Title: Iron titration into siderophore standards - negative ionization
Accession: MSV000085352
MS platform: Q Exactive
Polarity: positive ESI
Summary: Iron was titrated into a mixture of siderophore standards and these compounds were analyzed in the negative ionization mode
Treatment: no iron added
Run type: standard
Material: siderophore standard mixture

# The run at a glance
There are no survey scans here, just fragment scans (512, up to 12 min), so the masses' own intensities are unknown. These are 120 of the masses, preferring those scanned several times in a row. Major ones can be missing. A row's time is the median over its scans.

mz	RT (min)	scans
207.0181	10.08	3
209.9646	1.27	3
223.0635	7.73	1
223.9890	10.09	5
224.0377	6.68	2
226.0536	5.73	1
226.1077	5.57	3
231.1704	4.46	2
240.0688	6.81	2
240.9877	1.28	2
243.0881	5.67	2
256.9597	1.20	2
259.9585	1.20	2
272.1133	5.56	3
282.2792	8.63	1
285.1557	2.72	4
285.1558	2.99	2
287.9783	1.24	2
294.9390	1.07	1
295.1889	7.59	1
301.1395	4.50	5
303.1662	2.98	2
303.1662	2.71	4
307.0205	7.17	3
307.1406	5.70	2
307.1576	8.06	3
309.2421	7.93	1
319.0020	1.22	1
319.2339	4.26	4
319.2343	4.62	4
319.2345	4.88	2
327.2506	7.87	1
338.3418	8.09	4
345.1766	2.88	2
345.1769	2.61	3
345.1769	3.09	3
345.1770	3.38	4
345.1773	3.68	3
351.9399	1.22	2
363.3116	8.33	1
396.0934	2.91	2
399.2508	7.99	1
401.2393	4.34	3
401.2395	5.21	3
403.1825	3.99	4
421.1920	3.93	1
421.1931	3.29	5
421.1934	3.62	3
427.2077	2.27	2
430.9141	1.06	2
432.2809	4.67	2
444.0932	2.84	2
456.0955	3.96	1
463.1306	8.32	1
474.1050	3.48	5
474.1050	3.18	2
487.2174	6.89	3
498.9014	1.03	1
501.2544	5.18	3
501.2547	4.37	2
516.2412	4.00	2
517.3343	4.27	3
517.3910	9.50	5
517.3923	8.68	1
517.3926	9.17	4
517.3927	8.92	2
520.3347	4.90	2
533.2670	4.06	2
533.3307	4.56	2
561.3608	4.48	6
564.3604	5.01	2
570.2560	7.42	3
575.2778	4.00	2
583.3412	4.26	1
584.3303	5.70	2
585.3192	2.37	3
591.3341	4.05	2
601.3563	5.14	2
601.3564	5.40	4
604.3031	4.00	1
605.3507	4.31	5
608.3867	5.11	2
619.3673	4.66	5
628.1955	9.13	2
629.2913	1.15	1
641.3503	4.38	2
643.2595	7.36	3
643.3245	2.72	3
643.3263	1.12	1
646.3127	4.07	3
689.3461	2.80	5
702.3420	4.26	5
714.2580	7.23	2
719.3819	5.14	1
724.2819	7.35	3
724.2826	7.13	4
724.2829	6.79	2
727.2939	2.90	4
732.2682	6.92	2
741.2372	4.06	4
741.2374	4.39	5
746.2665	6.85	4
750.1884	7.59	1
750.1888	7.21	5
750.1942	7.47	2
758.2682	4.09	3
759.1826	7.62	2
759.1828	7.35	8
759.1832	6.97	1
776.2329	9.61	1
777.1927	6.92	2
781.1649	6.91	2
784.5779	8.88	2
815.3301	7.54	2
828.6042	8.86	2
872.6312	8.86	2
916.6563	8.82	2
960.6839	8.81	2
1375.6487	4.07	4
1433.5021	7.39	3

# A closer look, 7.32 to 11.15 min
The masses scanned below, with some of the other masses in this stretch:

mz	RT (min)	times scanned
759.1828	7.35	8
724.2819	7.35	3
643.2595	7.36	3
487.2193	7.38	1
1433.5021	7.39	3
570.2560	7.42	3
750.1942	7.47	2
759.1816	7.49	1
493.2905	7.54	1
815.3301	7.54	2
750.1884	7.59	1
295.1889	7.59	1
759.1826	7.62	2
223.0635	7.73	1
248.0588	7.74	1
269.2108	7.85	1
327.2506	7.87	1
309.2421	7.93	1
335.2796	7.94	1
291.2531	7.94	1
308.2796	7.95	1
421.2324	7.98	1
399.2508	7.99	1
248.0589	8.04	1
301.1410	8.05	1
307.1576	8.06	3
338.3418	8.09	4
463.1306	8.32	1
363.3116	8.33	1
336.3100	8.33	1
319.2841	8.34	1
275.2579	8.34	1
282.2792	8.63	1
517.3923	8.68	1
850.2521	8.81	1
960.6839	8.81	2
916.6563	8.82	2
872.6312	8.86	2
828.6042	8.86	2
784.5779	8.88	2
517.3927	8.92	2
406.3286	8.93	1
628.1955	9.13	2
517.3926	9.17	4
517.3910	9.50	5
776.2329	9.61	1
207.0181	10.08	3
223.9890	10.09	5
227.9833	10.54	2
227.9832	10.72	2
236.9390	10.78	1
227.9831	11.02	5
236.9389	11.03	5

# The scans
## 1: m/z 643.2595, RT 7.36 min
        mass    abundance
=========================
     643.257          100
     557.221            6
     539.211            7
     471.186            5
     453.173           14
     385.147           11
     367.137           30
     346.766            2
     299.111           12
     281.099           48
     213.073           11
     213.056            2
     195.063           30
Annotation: Likely CC(O)CC(=O)OC(C)CC(=O)OC(C)CC(=O)OC(C)CC(=O)OC(C)CC(=O)OC(C)CC(=O)OC(C)CC(=O)O (C28H44O15, [M+Na]+). Estimated probability 0.80. Class: Carboxylic acids and derivatives.
Peak formulas, by exact mass:
  643.257: C28H44NaO15+ precursor
  557.221: C24H38NaO13+ loss of C4H6O2
  453.173: C20H30NaO10+
  385.147: C16H26NaO9+
  367.137: C16H24NaO8+
  299.111: C12H20NaO7+
  281.099: C12H18NaO6+
  213.073: C8H14NaO5+
  195.063: C8H12NaO4+
Structure candidates for C28H44O15 [M+Na]+, most likely first:
  80% CC(O)CC(=O)OC(C)CC(=O)OC(C)CC(=O)OC(C)CC(=O)OC(C)CC(=O)OC(C)CC(=O)OC(C)CC(=O)O
  20% not listed

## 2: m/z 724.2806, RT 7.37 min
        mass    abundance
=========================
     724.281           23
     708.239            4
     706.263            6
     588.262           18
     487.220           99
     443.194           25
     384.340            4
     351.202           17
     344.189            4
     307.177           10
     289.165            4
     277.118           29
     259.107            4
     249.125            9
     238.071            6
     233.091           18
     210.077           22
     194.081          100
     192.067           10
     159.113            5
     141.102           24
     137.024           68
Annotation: Best ion formula, uncertain: C35H42N5O12+. Estimated probability 0.59.
Peak formulas, by exact mass:
  724.281: C35H42N5O12+ precursor
  443.194: C22H27N4O6+
  277.118: C14H17N2O4+
  249.125: C13H17N2O3+
  238.071: C11H12NO5+
  233.091: C10H11N5O2+•
  194.081: C10H12NO3+
  192.067: C10H10NO3+
  159.113: C7H15N2O2+
  141.102: C7H13N2O+
  137.024: C7H5O3+

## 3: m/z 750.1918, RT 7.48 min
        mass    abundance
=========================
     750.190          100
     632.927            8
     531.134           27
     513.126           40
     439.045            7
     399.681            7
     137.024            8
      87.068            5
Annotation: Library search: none. Formula candidates: C24H41NNaO24+ 0.10.

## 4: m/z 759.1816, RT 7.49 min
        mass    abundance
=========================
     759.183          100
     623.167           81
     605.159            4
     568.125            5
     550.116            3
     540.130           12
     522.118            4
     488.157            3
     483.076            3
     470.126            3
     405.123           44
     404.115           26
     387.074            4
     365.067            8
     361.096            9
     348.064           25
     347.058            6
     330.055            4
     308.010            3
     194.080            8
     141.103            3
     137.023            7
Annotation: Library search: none. Formula candidates: C22H40N4O23P+ 0.14.

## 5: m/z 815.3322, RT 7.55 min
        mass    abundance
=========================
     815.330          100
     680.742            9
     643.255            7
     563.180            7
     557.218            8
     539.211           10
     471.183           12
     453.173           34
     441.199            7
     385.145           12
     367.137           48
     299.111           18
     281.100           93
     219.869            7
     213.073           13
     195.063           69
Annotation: Likely CC(O)CC(=O)OC(C)CC(=O)OC(C)CC(=O)OC(C)CC(=O)OC(C)CC(=O)OC(C)CC(=O)OC(C)CC(=O)OC(C)CC(=O)OC(C)CC(=O)O (C36H56O19, [M+Na]+). Estimated probability 0.78. Class: Carboxylic acids and derivatives.
Peak formulas, by exact mass:
  815.330: C36H56NaO19+ precursor
  643.255: C28H44NaO15+
  471.183: C20H32NaO11+
  453.173: C20H30NaO10+
  441.199: C18H33O12+
  385.145: C25H21O4+
  367.137: C16H24NaO8+
  299.111: C12H20NaO7+
  281.100: C12H18NaO6+
  213.073: C8H14NaO5+
  195.063: C8H12NaO4+
Structure candidates for C36H56O19 [M+Na]+, most likely first:
  78% CC(O)CC(=O)OC(C)CC(=O)OC(C)CC(=O)OC(C)CC(=O)OC(C)CC(=O)OC(C)CC(=O)OC(C)CC(=O)OC(C)CC(=O)OC(C)CC(=O)O
  22% not listed

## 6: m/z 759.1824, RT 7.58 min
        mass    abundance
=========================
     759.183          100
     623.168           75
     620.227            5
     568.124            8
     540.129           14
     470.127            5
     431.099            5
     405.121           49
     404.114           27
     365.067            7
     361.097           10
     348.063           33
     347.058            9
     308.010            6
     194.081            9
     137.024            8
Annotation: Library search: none. Formula candidates: C22H40N4O23P+ 0.14.

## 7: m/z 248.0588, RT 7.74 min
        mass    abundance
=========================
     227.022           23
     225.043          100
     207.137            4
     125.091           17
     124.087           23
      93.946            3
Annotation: Likely siloxane background ion. Estimated probability 0.95.

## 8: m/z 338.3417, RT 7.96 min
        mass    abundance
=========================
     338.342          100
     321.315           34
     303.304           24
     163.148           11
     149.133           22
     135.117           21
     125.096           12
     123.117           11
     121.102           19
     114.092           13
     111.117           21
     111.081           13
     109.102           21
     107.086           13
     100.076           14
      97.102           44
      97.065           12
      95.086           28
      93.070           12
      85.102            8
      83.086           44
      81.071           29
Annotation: Ion C22H44NO+, likely [M+H]+ of C22H43NO; structure open. Estimated probability 0.98. Class: Fatty Acyls.
Peak formulas, by exact mass:
  338.342: C22H44NO+ precursor
  321.315: C22H41O+ loss of NH3
  303.304: C22H39+ loss of H2O + NH3
  163.148: C12H19+
  149.133: C11H17+
  135.117: C10H15+
  125.096: C8H13O+
  123.117: C9H15+
  121.102: C9H13+
  114.092: C6H12NO+
  111.117: C8H15+
  111.081: C7H11O+
  109.102: C8H13+
  107.086: C8H11+
  100.076: C5H10NO+
  97.102: C7H13+
  97.065: C6H9O+
  95.086: C7H11+
  93.070: C7H9+
  85.102: C6H13+
  83.086: C6H11+
  81.071: C6H9+

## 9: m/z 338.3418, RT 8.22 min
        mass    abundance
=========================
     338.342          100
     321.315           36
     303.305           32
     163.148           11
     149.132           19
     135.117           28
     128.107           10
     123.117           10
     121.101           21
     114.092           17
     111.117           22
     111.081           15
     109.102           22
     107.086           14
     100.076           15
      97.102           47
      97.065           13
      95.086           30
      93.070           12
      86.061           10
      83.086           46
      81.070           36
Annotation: Ion C22H44NO+, likely [M+H]+ of C22H43NO; structure open. Estimated probability 0.97. Class: Fatty Acyls.
Peak formulas, by exact mass:
  338.342: C22H44NO+ precursor
  321.315: C22H41O+ loss of NH3
  303.305: C22H39+ loss of H2O + NH3
  163.148: C12H19+
  149.132: C11H17+
  135.117: C10H15+
  128.107: C7H14NO+
  123.117: C9H15+
  121.101: C9H13+
  114.092: C6H12NO+
  111.117: C8H15+
  111.081: C7H11O+
  109.102: C8H13+
  107.086: C8H11+
  100.076: C5H10NO+
  97.102: C7H13+
  97.065: C6H9O+
  95.086: C7H11+
  93.070: C7H9+
  86.061: C4H8NO+
  83.086: C6H11+
  81.070: C6H9+

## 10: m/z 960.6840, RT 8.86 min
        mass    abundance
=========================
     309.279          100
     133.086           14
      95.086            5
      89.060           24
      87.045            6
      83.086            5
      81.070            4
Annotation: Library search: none. No formula scored well. By mass alone: 95.086 C7H11+, 89.060 C4H9O2+, 87.045 C4H7O2+.

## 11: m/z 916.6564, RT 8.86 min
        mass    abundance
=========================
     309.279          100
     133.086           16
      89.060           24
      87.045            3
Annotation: [M+NH4]+ of C46H90O16; probably CCCCCCCCC=CCCCCCCCC(=O)OCCOCCOCCOCCOCCOCCOCCOCCOCCOCCOCCOCCOCCOCCO or a near isomer. Estimated probability 0.75.
Peak formulas, by exact mass:
  309.279: C20H37O2+
  133.086: C6H13O3+
  89.060: C4H9O2+

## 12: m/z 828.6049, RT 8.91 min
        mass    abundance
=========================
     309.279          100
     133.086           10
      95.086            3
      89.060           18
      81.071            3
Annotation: Tentatively CCCCCCCCC=CCCCCCCCC(=O)OCCOCCOCCOCCOCCOCCOCCOCCOCCOCCOCCOCCO or a related isomer (C42H82O14, [M+NH4]+). Estimated probability 0.68.
Peak formulas, by exact mass:
  309.279: C20H37O2+
  133.086: C6H13O3+
  89.060: C4H9O2+

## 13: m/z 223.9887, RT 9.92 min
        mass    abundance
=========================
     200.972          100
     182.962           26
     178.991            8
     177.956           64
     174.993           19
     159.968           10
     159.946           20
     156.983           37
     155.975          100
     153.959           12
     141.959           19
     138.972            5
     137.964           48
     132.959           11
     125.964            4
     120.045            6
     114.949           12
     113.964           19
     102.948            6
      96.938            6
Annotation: Likely inorganic or metal-containing ion. Estimated probability 0.80.

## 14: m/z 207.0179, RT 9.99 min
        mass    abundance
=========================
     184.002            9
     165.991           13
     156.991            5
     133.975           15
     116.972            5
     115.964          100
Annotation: Likely inorganic or metal-containing ion. Estimated probability 0.80.

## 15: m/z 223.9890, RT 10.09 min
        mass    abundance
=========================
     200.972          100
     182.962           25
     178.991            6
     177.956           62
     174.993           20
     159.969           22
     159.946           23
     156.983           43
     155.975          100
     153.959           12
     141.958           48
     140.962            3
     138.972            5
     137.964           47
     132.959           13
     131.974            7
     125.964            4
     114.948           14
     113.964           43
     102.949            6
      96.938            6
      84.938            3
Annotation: Likely inorganic or metal-containing ion. Estimated probability 0.80.

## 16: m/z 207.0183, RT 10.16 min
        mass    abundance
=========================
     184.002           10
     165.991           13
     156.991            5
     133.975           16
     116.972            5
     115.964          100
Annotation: Likely inorganic or metal-containing ion. Estimated probability 0.80.

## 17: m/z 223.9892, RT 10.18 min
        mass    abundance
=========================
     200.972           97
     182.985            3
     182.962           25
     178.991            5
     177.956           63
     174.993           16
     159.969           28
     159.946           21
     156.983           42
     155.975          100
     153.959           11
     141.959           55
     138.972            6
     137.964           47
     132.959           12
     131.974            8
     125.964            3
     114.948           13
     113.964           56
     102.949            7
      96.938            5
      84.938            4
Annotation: Likely inorganic or metal-containing ion. Estimated probability 0.80.

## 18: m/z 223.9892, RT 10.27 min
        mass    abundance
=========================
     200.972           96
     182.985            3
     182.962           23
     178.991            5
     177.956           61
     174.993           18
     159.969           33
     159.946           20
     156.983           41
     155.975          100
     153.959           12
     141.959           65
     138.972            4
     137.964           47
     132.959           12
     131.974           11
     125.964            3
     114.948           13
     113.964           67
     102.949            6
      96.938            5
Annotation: Likely inorganic or metal-containing ion. Estimated probability 0.80.

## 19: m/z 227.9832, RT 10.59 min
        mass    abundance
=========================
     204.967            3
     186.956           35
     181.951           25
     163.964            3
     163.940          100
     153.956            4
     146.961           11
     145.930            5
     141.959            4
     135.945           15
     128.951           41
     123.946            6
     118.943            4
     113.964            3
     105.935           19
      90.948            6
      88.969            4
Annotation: Likely inorganic or metal-containing ion. Estimated probability 0.80.

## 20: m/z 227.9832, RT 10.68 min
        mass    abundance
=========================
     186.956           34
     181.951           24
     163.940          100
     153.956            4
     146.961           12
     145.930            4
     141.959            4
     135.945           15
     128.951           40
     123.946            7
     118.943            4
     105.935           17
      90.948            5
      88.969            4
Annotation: Likely inorganic or metal-containing ion. Estimated probability 0.80.

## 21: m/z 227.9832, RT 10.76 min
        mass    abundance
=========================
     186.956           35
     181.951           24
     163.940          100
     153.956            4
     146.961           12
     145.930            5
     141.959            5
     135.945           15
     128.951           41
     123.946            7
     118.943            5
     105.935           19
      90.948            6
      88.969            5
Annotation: Likely inorganic or metal-containing ion. Estimated probability 0.80.

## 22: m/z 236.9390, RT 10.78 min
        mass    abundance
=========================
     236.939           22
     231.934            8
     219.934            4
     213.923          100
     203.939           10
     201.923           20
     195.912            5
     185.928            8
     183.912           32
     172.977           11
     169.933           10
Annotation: Likely inorganic or metal-containing ion. Estimated probability 0.80.

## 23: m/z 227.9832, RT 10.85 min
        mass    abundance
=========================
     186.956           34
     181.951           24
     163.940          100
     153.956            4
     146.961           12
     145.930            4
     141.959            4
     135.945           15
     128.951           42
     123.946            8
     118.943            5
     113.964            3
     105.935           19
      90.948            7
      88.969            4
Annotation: Likely inorganic or metal-containing ion. Estimated probability 0.80.

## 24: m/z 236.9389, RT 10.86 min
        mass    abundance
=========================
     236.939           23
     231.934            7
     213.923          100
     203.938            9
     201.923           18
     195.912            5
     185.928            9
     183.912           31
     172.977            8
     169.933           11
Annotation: Likely inorganic or metal-containing ion. Estimated probability 0.80.

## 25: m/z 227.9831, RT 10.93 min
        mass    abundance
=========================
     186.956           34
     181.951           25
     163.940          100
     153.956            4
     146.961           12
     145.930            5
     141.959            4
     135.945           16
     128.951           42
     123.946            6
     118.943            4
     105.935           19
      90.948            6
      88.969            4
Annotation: Likely inorganic or metal-containing ion. Estimated probability 0.80.

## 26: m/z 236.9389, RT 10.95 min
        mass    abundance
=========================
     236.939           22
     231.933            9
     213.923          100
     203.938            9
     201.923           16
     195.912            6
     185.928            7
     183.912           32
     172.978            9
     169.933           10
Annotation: Likely inorganic or metal-containing ion. Estimated probability 0.80.

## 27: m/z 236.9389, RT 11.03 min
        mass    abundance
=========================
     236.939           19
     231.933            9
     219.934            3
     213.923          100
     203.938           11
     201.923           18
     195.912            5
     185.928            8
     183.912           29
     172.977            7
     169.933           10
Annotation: Likely inorganic or metal-containing ion. Estimated probability 0.80.

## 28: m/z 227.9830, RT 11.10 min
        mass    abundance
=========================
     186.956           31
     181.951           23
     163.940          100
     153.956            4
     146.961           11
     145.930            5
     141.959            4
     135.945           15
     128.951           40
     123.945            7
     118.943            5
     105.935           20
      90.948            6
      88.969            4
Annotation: Likely inorganic or metal-containing ion. Estimated probability 0.80.

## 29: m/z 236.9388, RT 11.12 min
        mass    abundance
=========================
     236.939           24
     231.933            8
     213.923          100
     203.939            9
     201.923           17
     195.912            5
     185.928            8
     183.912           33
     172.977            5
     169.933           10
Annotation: Likely inorganic or metal-containing ion. Estimated probability 0.80.

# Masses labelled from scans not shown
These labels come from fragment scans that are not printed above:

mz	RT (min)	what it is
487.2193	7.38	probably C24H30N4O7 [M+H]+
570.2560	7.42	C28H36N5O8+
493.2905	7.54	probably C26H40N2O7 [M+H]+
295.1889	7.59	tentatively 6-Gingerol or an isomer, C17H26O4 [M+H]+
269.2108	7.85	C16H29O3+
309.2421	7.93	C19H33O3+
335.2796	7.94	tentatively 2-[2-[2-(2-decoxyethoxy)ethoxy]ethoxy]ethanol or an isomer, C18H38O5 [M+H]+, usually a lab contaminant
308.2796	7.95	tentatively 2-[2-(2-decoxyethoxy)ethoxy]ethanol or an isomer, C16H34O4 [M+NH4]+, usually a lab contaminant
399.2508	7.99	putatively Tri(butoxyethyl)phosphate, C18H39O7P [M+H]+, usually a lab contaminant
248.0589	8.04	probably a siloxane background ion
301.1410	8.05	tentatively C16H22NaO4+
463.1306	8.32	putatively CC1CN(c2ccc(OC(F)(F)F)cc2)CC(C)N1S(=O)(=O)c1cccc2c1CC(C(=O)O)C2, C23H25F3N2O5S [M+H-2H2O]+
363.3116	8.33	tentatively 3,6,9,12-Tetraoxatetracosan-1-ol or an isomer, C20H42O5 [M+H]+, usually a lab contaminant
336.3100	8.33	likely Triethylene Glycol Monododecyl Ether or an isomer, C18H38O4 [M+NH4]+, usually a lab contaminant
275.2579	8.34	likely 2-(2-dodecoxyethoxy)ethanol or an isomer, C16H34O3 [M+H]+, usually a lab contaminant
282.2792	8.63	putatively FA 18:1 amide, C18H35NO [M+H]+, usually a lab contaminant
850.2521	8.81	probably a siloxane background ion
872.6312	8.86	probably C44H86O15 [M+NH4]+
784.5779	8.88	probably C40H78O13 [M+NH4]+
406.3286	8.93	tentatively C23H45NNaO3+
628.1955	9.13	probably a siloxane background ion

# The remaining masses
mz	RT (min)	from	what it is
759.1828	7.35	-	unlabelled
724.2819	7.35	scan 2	tentatively C35H42N5O12+
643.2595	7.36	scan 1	likely CC(O)CC(=O)OC(C)CC(=O)OC(C)CC(=O)OC(C)CC(=O)OC(C)CC(=O)OC(C)CC(=O)OC(C)CC(=O)O, C28H44O15 [M+Na]+, usually a lab contaminant
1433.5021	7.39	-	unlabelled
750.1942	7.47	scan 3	unlabelled
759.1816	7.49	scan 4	unlabelled
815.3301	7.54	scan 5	likely CC(O)CC(=O)OC(C)CC(=O)OC(C)CC(=O)OC(C)CC(=O)OC(C)CC(=O)OC(C)CC(=O)OC(C)CC(=O)OC(C)CC(=O)OC(C)CC(=O)O, C36H56O19 [M+Na]+, usually a lab contaminant
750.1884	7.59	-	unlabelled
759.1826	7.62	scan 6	unlabelled
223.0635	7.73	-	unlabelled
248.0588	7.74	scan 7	probably a siloxane background ion
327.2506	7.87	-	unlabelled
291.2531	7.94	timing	probably [M+H]+ of the molecule that gives 308.2796 (tentatively 2-[2-(2-decoxyethoxy)ethoxy]ethanol or an isomer), usually a lab contaminant
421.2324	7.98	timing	probably [M+Na]+ of the molecule that gives 399.2508 (putatively Tri(butoxyethyl)phosphate), usually a lab contaminant
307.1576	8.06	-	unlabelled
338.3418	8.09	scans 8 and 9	probably C22H43NO [M+H]+
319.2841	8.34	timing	probably [M+H]+ of the molecule that gives 336.3100 (likely Triethylene Glycol Monododecyl Ether or an isomer), usually a lab contaminant
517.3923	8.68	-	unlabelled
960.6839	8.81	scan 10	unlabelled
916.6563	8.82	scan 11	likely CCCCCCCCC=CCCCCCCCC(=O)OCCOCCOCCOCCOCCOCCOCCOCCOCCOCCOCCOCCOCCOCCO or an isomer, C46H90O16 [M+NH4]+, usually a lab contaminant
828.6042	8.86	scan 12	tentatively CCCCCCCCC=CCCCCCCCC(=O)OCCOCCOCCOCCOCCOCCOCCOCCOCCOCCOCCOCCO or an isomer, C42H82O14 [M+NH4]+, usually a lab contaminant
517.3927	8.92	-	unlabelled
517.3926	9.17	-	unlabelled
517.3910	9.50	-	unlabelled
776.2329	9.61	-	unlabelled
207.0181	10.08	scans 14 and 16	probably an inorganic or metal-containing ion
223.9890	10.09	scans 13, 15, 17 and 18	probably an inorganic or metal-containing ion
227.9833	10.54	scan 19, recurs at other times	probably an inorganic or metal-containing ion (perhaps background, or a peak's tail)
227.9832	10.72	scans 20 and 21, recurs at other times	probably an inorganic or metal-containing ion (perhaps background, or a peak's tail)
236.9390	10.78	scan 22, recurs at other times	probably an inorganic or metal-containing ion (perhaps background, or a peak's tail)
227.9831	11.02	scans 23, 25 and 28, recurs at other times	probably an inorganic or metal-containing ion (perhaps background, or a peak's tail)
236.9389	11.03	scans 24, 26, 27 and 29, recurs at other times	probably an inorganic or metal-containing ion (perhaps background, or a peak's tail)

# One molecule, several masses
- At 7.95 min, 2 masses probably come from one molecule, tentatively 2-[2-(2-decoxyethoxy)ethoxy]ethanol or an isomer (C16H34O4), usually a lab contaminant: 308.2796 [M+NH4]+ and 291.2531 [M+H]+.
- At 7.99 min, 2 masses probably come from one molecule, putatively Tri(butoxyethyl)phosphate (C18H39O7P), usually a lab contaminant: 399.2508 [M+H]+ and 421.2324 [M+Na]+.
- At 8.33 min, 2 masses probably come from one molecule, likely Triethylene Glycol Monododecyl Ether or an isomer (C18H38O4), usually a lab contaminant: 336.3100 [M+NH4]+ and 319.2841 [M+H]+.